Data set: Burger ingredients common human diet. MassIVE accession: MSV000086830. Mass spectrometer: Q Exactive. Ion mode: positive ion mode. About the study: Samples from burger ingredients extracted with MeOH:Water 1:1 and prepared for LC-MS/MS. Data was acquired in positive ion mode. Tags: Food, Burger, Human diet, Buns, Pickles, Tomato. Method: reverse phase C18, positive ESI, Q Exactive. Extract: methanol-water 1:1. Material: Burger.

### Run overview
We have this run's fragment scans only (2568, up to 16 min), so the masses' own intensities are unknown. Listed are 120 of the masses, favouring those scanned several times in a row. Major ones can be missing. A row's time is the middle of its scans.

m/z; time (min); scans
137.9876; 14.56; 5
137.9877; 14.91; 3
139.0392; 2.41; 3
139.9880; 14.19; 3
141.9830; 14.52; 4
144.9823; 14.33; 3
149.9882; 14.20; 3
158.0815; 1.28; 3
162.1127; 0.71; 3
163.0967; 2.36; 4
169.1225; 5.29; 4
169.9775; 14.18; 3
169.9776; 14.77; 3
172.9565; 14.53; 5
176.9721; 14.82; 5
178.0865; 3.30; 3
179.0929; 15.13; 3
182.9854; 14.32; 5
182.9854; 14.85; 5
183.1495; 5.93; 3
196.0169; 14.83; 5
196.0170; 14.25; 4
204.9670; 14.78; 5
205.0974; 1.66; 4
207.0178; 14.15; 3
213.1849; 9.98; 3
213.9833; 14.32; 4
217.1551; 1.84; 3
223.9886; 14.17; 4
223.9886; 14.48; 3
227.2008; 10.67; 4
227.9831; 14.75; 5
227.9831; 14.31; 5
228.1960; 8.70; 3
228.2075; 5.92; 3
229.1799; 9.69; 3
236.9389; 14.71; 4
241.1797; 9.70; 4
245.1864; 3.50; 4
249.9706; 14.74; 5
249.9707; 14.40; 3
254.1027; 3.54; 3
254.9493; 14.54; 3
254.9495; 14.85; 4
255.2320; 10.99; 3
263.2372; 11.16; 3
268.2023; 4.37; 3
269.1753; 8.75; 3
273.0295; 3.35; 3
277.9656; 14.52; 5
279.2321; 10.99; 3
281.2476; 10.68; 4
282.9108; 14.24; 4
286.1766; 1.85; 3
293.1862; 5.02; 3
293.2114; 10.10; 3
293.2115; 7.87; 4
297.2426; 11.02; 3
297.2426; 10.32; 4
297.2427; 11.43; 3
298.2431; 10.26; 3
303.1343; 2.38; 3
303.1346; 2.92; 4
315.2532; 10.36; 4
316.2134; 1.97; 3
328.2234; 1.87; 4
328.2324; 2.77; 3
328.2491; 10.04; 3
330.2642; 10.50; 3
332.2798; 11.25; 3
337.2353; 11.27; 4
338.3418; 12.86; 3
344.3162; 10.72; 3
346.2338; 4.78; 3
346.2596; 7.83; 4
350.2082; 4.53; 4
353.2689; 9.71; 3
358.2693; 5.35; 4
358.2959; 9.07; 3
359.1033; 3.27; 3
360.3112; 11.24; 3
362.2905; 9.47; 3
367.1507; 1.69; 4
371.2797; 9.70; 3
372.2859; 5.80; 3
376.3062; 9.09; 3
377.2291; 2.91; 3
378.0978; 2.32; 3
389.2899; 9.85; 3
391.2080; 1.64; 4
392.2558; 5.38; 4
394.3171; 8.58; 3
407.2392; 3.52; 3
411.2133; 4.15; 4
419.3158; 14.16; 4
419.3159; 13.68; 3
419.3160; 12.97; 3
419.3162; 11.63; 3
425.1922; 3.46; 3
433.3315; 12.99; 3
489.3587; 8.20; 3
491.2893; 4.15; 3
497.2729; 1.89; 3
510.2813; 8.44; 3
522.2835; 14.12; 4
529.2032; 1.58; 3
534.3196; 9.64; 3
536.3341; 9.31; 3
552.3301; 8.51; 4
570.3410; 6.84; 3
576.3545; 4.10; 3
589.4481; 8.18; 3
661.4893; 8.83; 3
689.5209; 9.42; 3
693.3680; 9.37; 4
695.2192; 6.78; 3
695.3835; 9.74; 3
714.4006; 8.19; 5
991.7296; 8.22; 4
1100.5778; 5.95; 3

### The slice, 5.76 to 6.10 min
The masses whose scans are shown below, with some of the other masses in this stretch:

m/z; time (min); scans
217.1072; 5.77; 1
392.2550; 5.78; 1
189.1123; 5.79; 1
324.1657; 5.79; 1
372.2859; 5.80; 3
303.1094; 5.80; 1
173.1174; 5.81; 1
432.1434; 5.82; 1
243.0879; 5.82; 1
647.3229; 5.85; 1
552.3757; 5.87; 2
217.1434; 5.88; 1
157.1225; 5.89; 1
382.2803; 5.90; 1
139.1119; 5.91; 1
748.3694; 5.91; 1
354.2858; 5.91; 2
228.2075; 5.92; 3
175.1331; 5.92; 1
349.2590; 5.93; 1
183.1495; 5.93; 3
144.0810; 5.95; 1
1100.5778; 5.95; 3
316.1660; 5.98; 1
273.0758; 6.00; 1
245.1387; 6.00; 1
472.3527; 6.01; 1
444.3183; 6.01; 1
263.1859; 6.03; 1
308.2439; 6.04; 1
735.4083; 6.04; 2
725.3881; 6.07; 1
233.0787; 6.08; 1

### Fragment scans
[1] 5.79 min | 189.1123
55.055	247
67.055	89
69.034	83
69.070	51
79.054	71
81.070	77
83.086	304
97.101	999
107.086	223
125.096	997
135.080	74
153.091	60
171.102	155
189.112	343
Putatively Azelaic acid (C9H16O4, [M+H]+): O=C(O)CCCCCCCC(=O)O In shorthand, FA 9:1;O2. (Fatty Acyls).
Annotated peaks:
  55.055: C4H7+
  67.055: C5H7+
  69.034: C4H5O+
  69.070: C5H9+
  79.054: C6H7+
  81.070: C6H9+
  83.086: C6H11+
  97.101: C7H13+ (loss of C2H4O4)
  107.086: C8H11+
  125.096: C8H13O+ (loss of CH2O2 + H2O)
  135.080: C9H11O+ (loss of 3 H2O)
  153.091: C9H13O2+ (loss of 2 H2O)
  171.102: C9H15O3+ (loss of H2O)
  189.112: C9H17O4+ precursor

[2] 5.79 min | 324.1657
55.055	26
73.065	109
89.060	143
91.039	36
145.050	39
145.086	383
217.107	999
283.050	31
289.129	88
Likely formula C13H22O8 ([M+NH4]+, ion C13H26NO8+).
Annotated peaks:
  73.065: C4H9O+
  89.060: C4H9O2+
  145.086: C7H13O3+
  217.107: C10H17O5+
  289.129: C13H21O7+ (loss of H2O + NH3)

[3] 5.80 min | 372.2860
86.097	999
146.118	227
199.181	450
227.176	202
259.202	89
Likely formula C19H37N3O4 ([M+H]+, ion C19H38N3O4+).
Annotated peaks:
  86.097: C5H12N+
  146.118: C7H16NO2+
  199.181: C11H23N2O+
  227.176: C12H23N2O2+
  259.202: C13H27N2O3+

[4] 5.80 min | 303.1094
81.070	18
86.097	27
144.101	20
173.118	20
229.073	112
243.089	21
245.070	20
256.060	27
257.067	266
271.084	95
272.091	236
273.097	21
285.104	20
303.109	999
Losses from the precursor: CH4O to 271.084, C2H6O to 257.067. Candidate ion formulas, none certain: C14H15N4O4+, score 0.53. The first would be C14H14N4O4 as [M+H]+. Assuming C14H15N4O4+: assigned ions: 273.097 C13H13N4O3+, 271.084 C13H11N4O3+, 257.067 C12H9N4O3+, 229.073 C11H9N4O2+, 81.070 C6H9+.

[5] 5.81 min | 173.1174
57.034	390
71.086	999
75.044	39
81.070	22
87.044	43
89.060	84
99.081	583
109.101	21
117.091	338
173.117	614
The ion is C9H17O3+.
Annotated peaks:
  57.034: C3H5O+
  71.086: C5H11+
  87.044: C4H7O2+ (loss of C5H10O)
  89.060: C4H9O2+ (loss of C5H8O)
  99.081: C6H11O+ (loss of C3H6O2)
  117.091: C6H13O2+ (loss of C3H4O)
  173.117: C9H17O3+ precursor

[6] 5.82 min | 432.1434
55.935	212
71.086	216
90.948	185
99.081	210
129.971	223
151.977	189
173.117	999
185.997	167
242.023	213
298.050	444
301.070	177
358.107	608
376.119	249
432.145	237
Probably not a sample metabolite as such: iron adduct ion, FeC18H32O8+.

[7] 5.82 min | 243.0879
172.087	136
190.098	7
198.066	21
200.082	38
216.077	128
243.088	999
Level 2: lumichrome | C12H10N4O2 | [M+H]+ | Cc1cc2nc3nc(O)nc(O)c3nc2cc1C. Compound class: Organoheterocyclic compounds > Pteridines and derivatives.
Annotated peaks:
  172.087: C10H10N3+ (loss of C2HNO2)
  198.066: C11H8N3O+ (loss of CH3NO)
  200.082: C11H10N3O+ (loss of HNCO)
  216.077: C11H10N3O2+ (loss of HCN)
  243.088: C12H11N4O2+ precursor

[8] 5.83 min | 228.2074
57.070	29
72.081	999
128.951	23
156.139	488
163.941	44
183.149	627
The ion is C12H26N3O+.
Annotated peaks:
  72.081: C4H10N+
  156.139: C9H18NO+ (loss of C3H8N2)
  183.149: C10H19N2O+ (loss of C2H7N)

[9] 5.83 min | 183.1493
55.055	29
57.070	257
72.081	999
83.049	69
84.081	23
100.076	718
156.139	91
The ion is C10H19N2O+.
Annotated peaks:
  57.070: C4H9+
  72.081: C4H10N+
  83.049: C5H7O+
  100.076: C5H10NO+ (loss of C5H9N)
  156.139: C9H18NO+ (loss of HCN)

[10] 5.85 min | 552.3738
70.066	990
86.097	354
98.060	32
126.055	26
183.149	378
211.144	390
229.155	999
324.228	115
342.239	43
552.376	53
Likely formula C28H49N5O6 ([M+H]+, ion C28H50N5O6+). Class: Carboxylic acids and derivatives.
Annotated peaks:
  70.066: C4H8N+
  86.097: C5H12N+
  183.149: C10H19N2O+
  211.144: C11H19N2O2+
  229.155: C11H21N2O3+
  324.228: C17H30N3O3+
  342.239: C17H32N3O4+
  552.376: C28H50N5O6+ precursor
Ranked candidates for C28H49N5O6 [M+H]+:
  CC(C)CC(N)C(=O)N1CCCC1C(=O)NC(CC(C)C)C(=O)N1CCCC1C(=O)NC(CC(C)C)C(=O)O (22%)
  CCC(C)C(N)C(=O)N1CCCC1C(=O)NC(C(=O)N1CCCC1C(=O)NC(C(=O)O)C(C)CC)C(C)CC (in silico) (14%)
  other (64%)

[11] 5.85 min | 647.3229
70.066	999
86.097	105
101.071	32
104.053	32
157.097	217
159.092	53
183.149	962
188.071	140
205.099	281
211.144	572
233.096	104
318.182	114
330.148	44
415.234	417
Likely formula C31H46N6O7S ([M+H]+, ion C31H47N6O7S+).
Annotated peaks:
  70.066: C4H8N+
  86.097: C5H12N+
  157.097: C7H13N2O2+
  159.092: C10H11N2+
  183.149: C10H19N2O+
  188.071: C11H10NO2+
  211.144: C11H19N2O2+
  318.182: C17H24N3O3+

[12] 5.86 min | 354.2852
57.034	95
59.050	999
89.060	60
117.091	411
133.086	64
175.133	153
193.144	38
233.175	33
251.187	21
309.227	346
Likely formula C17H36O6 ([M+NH4]+, ion C17H40NO6+). Class: Organooxygen compounds.
Annotated peaks:
  57.034: C3H5O+
  59.050: C3H7O+
  89.060: C4H9O2+
  117.091: C6H13O2+
  133.086: C6H13O3+
  175.133: C9H19O3+
  309.227: C15H33O6+ (loss of C2H7N)
Ranked candidates for C17H36O6 [M+NH4]+:
  CCOCC(C)OCC(C)OCC(C)OCC(C)OCC(C)O (46%)
  CCOC(C)COC(C)COC(C)COC(C)COC(C)CO (29%)
  other (25%)

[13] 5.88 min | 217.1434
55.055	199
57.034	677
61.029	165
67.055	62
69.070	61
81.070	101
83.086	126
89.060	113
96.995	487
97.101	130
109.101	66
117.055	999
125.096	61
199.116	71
Likely formula C11H20O4 ([M+H]+, ion C11H21O4+).
Annotated peaks:
  55.055: C4H7+
  57.034: C3H5O+
  61.029: C2H5O2+
  67.055: C5H7+
  69.070: C5H9+
  81.070: C6H9+
  83.086: C6H11+
  89.060: C4H9O2+
  97.101: C7H13+
  109.101: C8H13+
  117.055: C5H9O3+
  125.096: C8H13O+ (loss of C3H8O3)

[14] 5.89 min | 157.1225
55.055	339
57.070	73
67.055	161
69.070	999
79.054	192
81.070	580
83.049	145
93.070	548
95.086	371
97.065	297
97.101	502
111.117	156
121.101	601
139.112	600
The ion is C9H17O2+. Class: Lactones.
Annotated peaks:
  55.055: C4H7+
  57.070: C4H9+
  67.055: C5H7+ (loss of C4H10O2)
  69.070: C5H9+ (loss of C4H8O2)
  79.054: C6H7+
  81.070: C6H9+ (loss of C3H8O2)
  83.049: C5H7O+ (loss of C4H10O)
  93.070: C7H9+
  95.086: C7H11+ (loss of C2H6O2)
  97.065: C6H9O+ (loss of C3H8O)
  97.101: C7H13+ (loss of C2H4O2)
  111.117: C8H15+ (loss of CH2O2)
  121.101: C9H13+ (loss of 2 H2O)
  139.112: C9H15O+ (loss of H2O)

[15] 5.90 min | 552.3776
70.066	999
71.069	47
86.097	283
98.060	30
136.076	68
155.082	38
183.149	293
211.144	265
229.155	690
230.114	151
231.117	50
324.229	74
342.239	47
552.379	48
Likely formula C28H49N5O6 ([M+H]+, ion C28H50N5O6+). Class: Carboxylic acids and derivatives.
Annotated peaks:
  70.066: C4H8N+
  86.097: C5H12N+
  136.076: C8H10NO+
  183.149: C10H19N2O+
  211.144: C11H19N2O2+
  229.155: C11H21N2O3+
  230.114: C9H16N3O4+
  324.229: C17H30N3O3+
  342.239: C17H32N3O4+
  552.379: C28H50N5O6+ precursor
Ranked candidates for C28H49N5O6 [M+H]+:
  CC(C)CC(N)C(=O)N1CCCC1C(=O)NC(CC(C)C)C(=O)N1CCCC1C(=O)NC(CC(C)C)C(=O)O (23%)
  CCC(C)C(N)C(=O)N1CCCC1C(=O)NC(C(=O)N1CCCC1C(=O)NC(C(=O)O)C(C)CC)C(C)CC (in silico) (8%)
  other (69%)

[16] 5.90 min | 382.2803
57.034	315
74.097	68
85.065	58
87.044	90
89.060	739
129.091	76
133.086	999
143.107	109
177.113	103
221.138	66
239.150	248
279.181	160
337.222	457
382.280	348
Likely formula C18H36O7 ([M+NH4]+, ion C18H40NO7+).
Annotated peaks:
  57.034: C3H5O+
  85.065: C5H9O+
  87.044: C4H7O2+
  89.060: C4H9O2+
  129.091: C7H13O2+
  133.086: C6H13O3+
  143.107: C8H15O2+
  177.113: C8H17O4+
  221.138: C10H21O5+
  239.150: C10H23O6+
  279.181: C13H27O6+
  337.222: C16H33O7+ (loss of C2H7N)
  382.280: C18H40NO7+ precursor

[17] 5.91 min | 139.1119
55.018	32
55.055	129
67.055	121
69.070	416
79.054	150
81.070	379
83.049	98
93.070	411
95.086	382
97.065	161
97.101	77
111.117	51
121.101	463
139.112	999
The ion is C9H15O+.
Annotated peaks:
  55.018: C3H3O+ (loss of C6H12)
  55.055: C4H7+ (loss of C5H8O)
  67.055: C5H7+ (loss of C4H8O)
  69.070: C5H9+ (loss of C4H6O)
  79.054: C6H7+ (loss of C3H8O)
  81.070: C6H9+ (loss of C3H6O)
  83.049: C5H7O+ (loss of C4H8)
  93.070: C7H9+ (loss of C2H6O)
  95.086: C7H11+ (loss of C2H4O)
  97.065: C6H9O+ (loss of C3H6)
  97.101: C7H13+ (loss of C2H2O)
  111.117: C8H15+ (loss of CO)
  121.101: C9H13+ (loss of H2O)
  139.112: C9H15O+ precursor

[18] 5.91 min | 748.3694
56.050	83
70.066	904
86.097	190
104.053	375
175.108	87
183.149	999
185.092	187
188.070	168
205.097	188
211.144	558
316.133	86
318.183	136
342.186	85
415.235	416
[M+H]+ of C35H53N7O9S; a weak lead is CSCCC(NC(=O)C(NC(=O)C(N)C(C)O)C(C)O)C(=O)N1CCCC1C(=O)NC(CC(C)C)C(=O)NC(Cc1c[nH]c2ccccc12)C(=O)O or something close to it. Class: Carboxylic acids and derivatives.
Annotated peaks:
  56.050: C3H6N+
  70.066: C4H8N+
  86.097: C5H12N+
  104.053: C4H10NS+
  175.108: C7H15N2O3+
  183.149: C10H19N2O+
  185.092: C8H13N2O3+
  205.097: C11H13N2O2+
  211.144: C11H19N2O2+
Ranked candidates for C35H53N7O9S [M+H]+:
  CSCCC(NC(=O)C(NC(=O)C(N)C(C)O)C(C)O)C(=O)N1CCCC1C(=O)NC(CC(C)C)C(=O)NC(Cc1c[nH]c2ccccc12)C(=O)O (33%)
  other (67%)

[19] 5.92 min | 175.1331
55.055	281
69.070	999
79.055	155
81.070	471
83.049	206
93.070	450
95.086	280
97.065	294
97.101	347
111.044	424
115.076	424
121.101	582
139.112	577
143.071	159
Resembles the [M+H]+ spectrum of Allyl hexanoate (C=CCOC(=O)CCCCC, m/z 157.1223); the precursor differs by +H2O. That gives C9H19O3+. Likely change: water added: a hydrated form, or a less dehydrated ion of the same compound. Treat the relationship as a lead only.
Annotated peaks:
  55.055: C4H7+
  69.070: C5H9+
  79.055: C6H7+
  81.070: C6H9+
  83.049: C5H7O+
  93.070: C7H9+
  95.086: C7H11+
  97.065: C6H9O+
  97.101: C7H13+ (loss of C2H6O3)
  115.076: C6H11O2+ (loss of C3H8O)
  121.101: C9H13+ (loss of 3 H2O)
  139.112: C9H15O+ (loss of 2 H2O)

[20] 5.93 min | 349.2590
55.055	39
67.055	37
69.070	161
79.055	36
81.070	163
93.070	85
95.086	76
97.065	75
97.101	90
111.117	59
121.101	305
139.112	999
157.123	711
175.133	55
Candidate ion formulas, none certain: C18H37O6+, score 0.88. The first would be C18H36O6 as [M+H]+. Assuming C18H37O6+: assigned ions: 175.133 C9H19O3+, 157.123 C9H17O2+, 139.112 C9H15O+, 121.101 C9H13+, 111.117 C8H15+, 97.101 C7H13+, 97.065 C6H9O+, 95.086 C7H11+, 93.070 C7H9+, 81.070 C6H9+, 69.070 C5H9+.

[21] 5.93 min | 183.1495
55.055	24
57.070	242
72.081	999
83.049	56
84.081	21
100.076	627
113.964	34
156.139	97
The ion is C10H19N2O+.
Annotated peaks:
  57.070: C4H9+
  72.081: C4H10N+
  83.049: C5H7O+
  100.076: C5H10NO+ (loss of C5H9N)
  156.139: C9H18NO+ (loss of HCN)

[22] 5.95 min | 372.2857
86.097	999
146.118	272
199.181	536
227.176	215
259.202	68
Likely formula C19H37N3O4 ([M+H]+, ion C19H38N3O4+).
Annotated peaks:
  86.097: C5H12N+
  146.118: C7H16NO2+
  199.181: C11H23N2O+
  227.176: C12H23N2O2+
  259.202: C13H27N2O3+

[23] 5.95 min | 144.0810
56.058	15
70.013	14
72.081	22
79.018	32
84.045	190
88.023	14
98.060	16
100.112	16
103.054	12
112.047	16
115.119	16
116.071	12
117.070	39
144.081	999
Tentative composition C10H10N+. Possibly formed in the source.

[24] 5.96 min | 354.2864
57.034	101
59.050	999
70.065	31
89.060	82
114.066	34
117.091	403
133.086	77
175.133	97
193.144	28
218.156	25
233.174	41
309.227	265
Likely formula C17H36O6 ([M+NH4]+, ion C17H40NO6+). Class: Organooxygen compounds.
Annotated peaks:
  57.034: C3H5O+
  59.050: C3H7O+
  89.060: C4H9O2+
  117.091: C6H13O2+
  133.086: C6H13O3+
  175.133: C9H19O3+
  309.227: C15H33O6+ (loss of C2H7N)
Ranked candidates for C17H36O6 [M+NH4]+:
  CCOCC(C)OCC(C)OCC(C)OCC(C)OCC(C)O (46%)
  CCOC(C)COC(C)COC(C)COC(C)COC(C)CO (29%)
  other (25%)

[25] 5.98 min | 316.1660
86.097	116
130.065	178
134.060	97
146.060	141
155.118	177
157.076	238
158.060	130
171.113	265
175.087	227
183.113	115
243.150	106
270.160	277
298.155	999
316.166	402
[M+H]+ of C17H21N3O3; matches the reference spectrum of CC(C)CC1NC(=O)C2CC3(O)c4ccccc4NC3N2C1=O. Regioisomers cannot be ruled out by MS2. Class: Indoles and derivatives.
Annotated peaks:
  86.097: C5H12N+
  130.065: C9H8N+
  134.060: C8H8NO+
  146.060: C9H8NO+
  155.118: C8H15N2O+
  157.076: C10H9N2+
  158.060: C10H8NO+
  171.113: C8H15N2O2+
  175.087: C10H11N2O+
  183.113: C9H15N2O2+
  243.150: C15H19N2O+ (loss of C2H3NO2)
  270.160: C16H20N3O+ (loss of CH2O2)
  298.155: C17H20N3O2+ (loss of H2O)
  316.166: C17H22N3O3+ precursor

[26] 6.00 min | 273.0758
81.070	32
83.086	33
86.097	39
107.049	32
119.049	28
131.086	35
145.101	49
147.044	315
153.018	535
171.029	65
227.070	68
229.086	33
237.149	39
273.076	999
[M+H]+ of C15H12O5. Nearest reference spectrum naringenin, O=C1CC(c2ccc(O)cc2)Oc2cc(O)cc(O)c21; the fit is partial, so an isomer is as likely. Ambiguous: Naringenin chalcone (O=C(C=Cc1ccc(O)cc1)c1c(O)cc(O)cc1O) fits too. Belongs to Flavonoids.
Annotated peaks:
  107.049: C7H7O+
  119.049: C8H7O+
  147.044: C9H7O2+
  153.018: C7H5O4+
  171.029: C7H7O5+
  273.076: C15H13O5+ precursor

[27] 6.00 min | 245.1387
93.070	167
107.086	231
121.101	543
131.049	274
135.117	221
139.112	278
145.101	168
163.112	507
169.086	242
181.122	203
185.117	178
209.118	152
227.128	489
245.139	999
C12H21O5+ fits the precursor's mass; [M+H]+ of C12H20O5. Structure not assigned.
Annotated peaks:
  93.070: C7H9+
  107.086: C8H11+
  121.101: C9H13+
  131.049: C9H7O+
  135.117: C10H15+
  139.112: C9H15O+
  145.101: C11H13+
  163.112: C11H15O+
  169.086: C9H13O3+ (loss of C3H8O2)
  181.122: C11H17O2+ (loss of CH2O2 + H2O)
  185.117: C10H17O3+ (loss of C2H4O2)
  209.118: C12H17O3+ (loss of 2 H2O)
  227.128: C12H19O4+ (loss of H2O)
  245.139: C12H21O5+ precursor

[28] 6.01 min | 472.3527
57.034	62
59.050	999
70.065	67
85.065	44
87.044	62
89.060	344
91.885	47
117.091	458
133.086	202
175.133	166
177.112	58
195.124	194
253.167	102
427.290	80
Low-mass fragments fit 133.086 C6H13O3+, 117.091 C6H13O2+, 89.060 C4H9O2+, 87.044 C4H7O2+, 70.065 C4H8N+, 59.050 C3H7O+, 57.034 C3H5O+.

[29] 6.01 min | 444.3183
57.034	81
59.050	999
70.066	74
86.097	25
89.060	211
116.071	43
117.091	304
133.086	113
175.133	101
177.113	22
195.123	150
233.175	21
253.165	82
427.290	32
Likely formula C20H42O9 ([M+NH4]+, ion C20H46NO9+). Class: Organooxygen compounds.
Annotated peaks:
  57.034: C3H5O+
  59.050: C3H7O+
  89.060: C4H9O2+
  117.091: C6H13O2+
  133.086: C6H13O3+
  175.133: C9H19O3+
  195.123: C8H19O5+
  253.165: C11H25O6+
Ranked candidates for C20H42O9 [M+NH4]+:
  CC(CO)OCC(C)OCC(C)OCC(C)OCCOCCOCCOCCO (in silico) (17%)
  CC(O)COC(C)COC(C)COC(C)COCCOCCOCCOCCO (in silico) (3%)
  other (80%)

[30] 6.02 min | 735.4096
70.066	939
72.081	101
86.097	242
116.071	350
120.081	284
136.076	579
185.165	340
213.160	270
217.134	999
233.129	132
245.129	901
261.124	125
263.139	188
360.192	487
Likely formula C39H54N6O8 ([M+H]+, ion C39H55N6O8+). Class: Polypeptides.
Annotated peaks:
  70.066: C4H8N+
  72.081: C4H10N+
  86.097: C5H12N+
  116.071: C5H10NO2+
  120.081: C8H10N+
  136.076: C8H10NO+
  185.165: C10H21N2O+
  213.160: C11H21N2O2+
  217.134: C13H17N2O+
  233.129: C13H17N2O2+
  245.129: C14H17N2O2+
  261.124: C14H17N2O3+
  263.139: C14H19N2O3+
  360.192: C19H26N3O4+
Ranked candidates for C39H54N6O8 [M+H]+:
  CC(C)CC(N)C(=O)NC(C(=O)NC(Cc1ccc(O)cc1)C(=O)N1CCCC1C(=O)NC(Cc1ccccc1)C(=O)N1CCCC1C(=O)O)C(C)C (51%)
  other (49%)

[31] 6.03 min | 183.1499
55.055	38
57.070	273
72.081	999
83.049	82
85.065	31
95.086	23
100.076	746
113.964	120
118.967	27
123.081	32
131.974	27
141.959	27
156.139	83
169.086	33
The ion is C10H19N2O+.
Annotated peaks:
  57.070: C4H9+
  72.081: C4H10N+
  83.049: C5H7O+
  100.076: C5H10NO+ (loss of C5H9N)
  156.139: C9H18NO+ (loss of HCN)

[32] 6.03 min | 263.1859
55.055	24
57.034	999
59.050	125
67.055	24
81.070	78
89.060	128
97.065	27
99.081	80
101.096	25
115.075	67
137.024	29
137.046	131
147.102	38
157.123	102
Likely formula C13H26O5 ([M+H]+, ion C13H27O5+).
Annotated peaks:
  57.034: C3H5O+
  59.050: C3H7O+
  81.070: C6H9+
  89.060: C4H9O2+
  99.081: C6H11O+
  115.075: C6H11O2+
  157.123: C9H17O2+

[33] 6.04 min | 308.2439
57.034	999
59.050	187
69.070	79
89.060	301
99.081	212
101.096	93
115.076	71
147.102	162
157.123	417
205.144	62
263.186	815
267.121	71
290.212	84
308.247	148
Losses from the precursor: C2H7N to 263.186. Candidate ion formulas, none certain: C15H34NO5+, score 0.72. Assuming C15H34NO5+: assigned ions: 263.186 C13H27O5+, 205.144 C10H21O4+, 157.123 C9H17O2+, 147.102 C7H15O3+, 115.076 C6H11O2+, 101.096 C6H13O+, 99.081 C6H11O+, 89.060 C4H9O2+, 69.070 C5H9+, 59.050 C3H7O+, 57.034 C3H5O+.

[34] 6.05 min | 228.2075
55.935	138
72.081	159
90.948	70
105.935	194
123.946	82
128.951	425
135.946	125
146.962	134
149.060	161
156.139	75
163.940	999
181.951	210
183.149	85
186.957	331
Tentative composition C12H26N3O+. The call may need more than this one scan. Some main peaks are unassigned, so the spectrum may be mixed.

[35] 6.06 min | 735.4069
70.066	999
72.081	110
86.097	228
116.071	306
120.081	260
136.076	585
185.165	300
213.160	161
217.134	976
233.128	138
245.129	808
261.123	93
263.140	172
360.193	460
Likely formula C39H54N6O8 ([M+H]+, ion C39H55N6O8+). Class: Polypeptides.
Annotated peaks:
  70.066: C4H8N+
  72.081: C4H10N+
  86.097: C5H12N+
  116.071: C5H10NO2+
  120.081: C8H10N+
  136.076: C8H10NO+
  185.165: C10H21N2O+
  213.160: C11H21N2O2+
  217.134: C13H17N2O+
  233.128: C13H17N2O2+
  245.129: C14H17N2O2+
  261.123: C14H17N2O3+
  263.140: C14H19N2O3+
  360.193: C19H26N3O4+
Ranked candidates for C39H54N6O8 [M+H]+:
  CC(C)CC(N)C(=O)NC(C(=O)NC(Cc1ccc(O)cc1)C(=O)N1CCCC1C(=O)NC(Cc1ccccc1)C(=O)N1CCCC1C(=O)O)C(C)C (51%)
  other (49%)

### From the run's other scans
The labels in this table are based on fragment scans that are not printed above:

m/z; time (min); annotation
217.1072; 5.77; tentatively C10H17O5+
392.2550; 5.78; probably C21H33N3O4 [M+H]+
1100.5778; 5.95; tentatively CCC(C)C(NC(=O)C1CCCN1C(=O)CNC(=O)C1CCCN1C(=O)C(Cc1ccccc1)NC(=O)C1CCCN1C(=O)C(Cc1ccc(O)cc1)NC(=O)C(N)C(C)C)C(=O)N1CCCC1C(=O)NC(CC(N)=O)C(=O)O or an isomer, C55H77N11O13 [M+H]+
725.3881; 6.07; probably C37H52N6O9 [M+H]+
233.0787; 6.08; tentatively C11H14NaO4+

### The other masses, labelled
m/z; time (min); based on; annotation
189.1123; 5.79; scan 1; putatively Azelaic acid, C9H16O4 [M+H]+
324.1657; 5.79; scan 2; probably C13H22O8 [M+NH4]+
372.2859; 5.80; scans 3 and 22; probably C19H37N3O4 [M+H]+
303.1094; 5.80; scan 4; no label
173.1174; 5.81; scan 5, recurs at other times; C9H17O3+ (perhaps background, or a peak's tail)
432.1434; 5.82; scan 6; probably an iron adduct ion
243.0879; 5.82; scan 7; putatively lumichrome, C12H10N4O2 [M+H]+
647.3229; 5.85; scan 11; probably C31H46N6O7S [M+H]+
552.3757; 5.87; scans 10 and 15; probably C28H49N5O6 [M+H]+
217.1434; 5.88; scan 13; probably C11H20O4 [M+H]+
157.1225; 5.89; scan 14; C9H17O2+
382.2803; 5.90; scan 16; probably C18H36O7 [M+NH4]+
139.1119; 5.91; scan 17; C9H15O+
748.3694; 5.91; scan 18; tentatively CSCCC(NC(=O)C(NC(=O)C(N)C(C)O)C(C)O)C(=O)N1CCCC1C(=O)NC(CC(C)C)C(=O)NC(Cc1c[nH]c2ccccc12)C(=O)O or an isomer, C35H53N7O9S [M+H]+
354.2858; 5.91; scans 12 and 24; probably C17H36O6 [M+NH4]+
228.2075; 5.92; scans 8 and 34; C12H26N3O+
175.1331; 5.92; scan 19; C9H19O3+
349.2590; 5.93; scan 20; no label
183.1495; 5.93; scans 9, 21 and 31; C10H19N2O+
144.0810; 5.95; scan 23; tentatively C10H10N+
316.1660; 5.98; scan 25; putatively CC(C)CC1NC(=O)C2CC3(O)c4ccccc4NC3N2C1=O or an isomer, C17H21N3O3 [M+H]+
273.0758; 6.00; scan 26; tentatively naringenin or an isomer, C15H12O5 [M+H]+
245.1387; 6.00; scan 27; probably C12H20O5 [M+H]+
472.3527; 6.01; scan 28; no label
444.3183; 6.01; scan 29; probably C20H42O9 [M+NH4]+
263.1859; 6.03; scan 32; probably C13H26O5 [M+H]+
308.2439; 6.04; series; probably a PEG-type polymer or detergent, in a series 44.026 Da apart in neutral mass
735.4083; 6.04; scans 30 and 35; probably C39H54N6O8 [M+H]+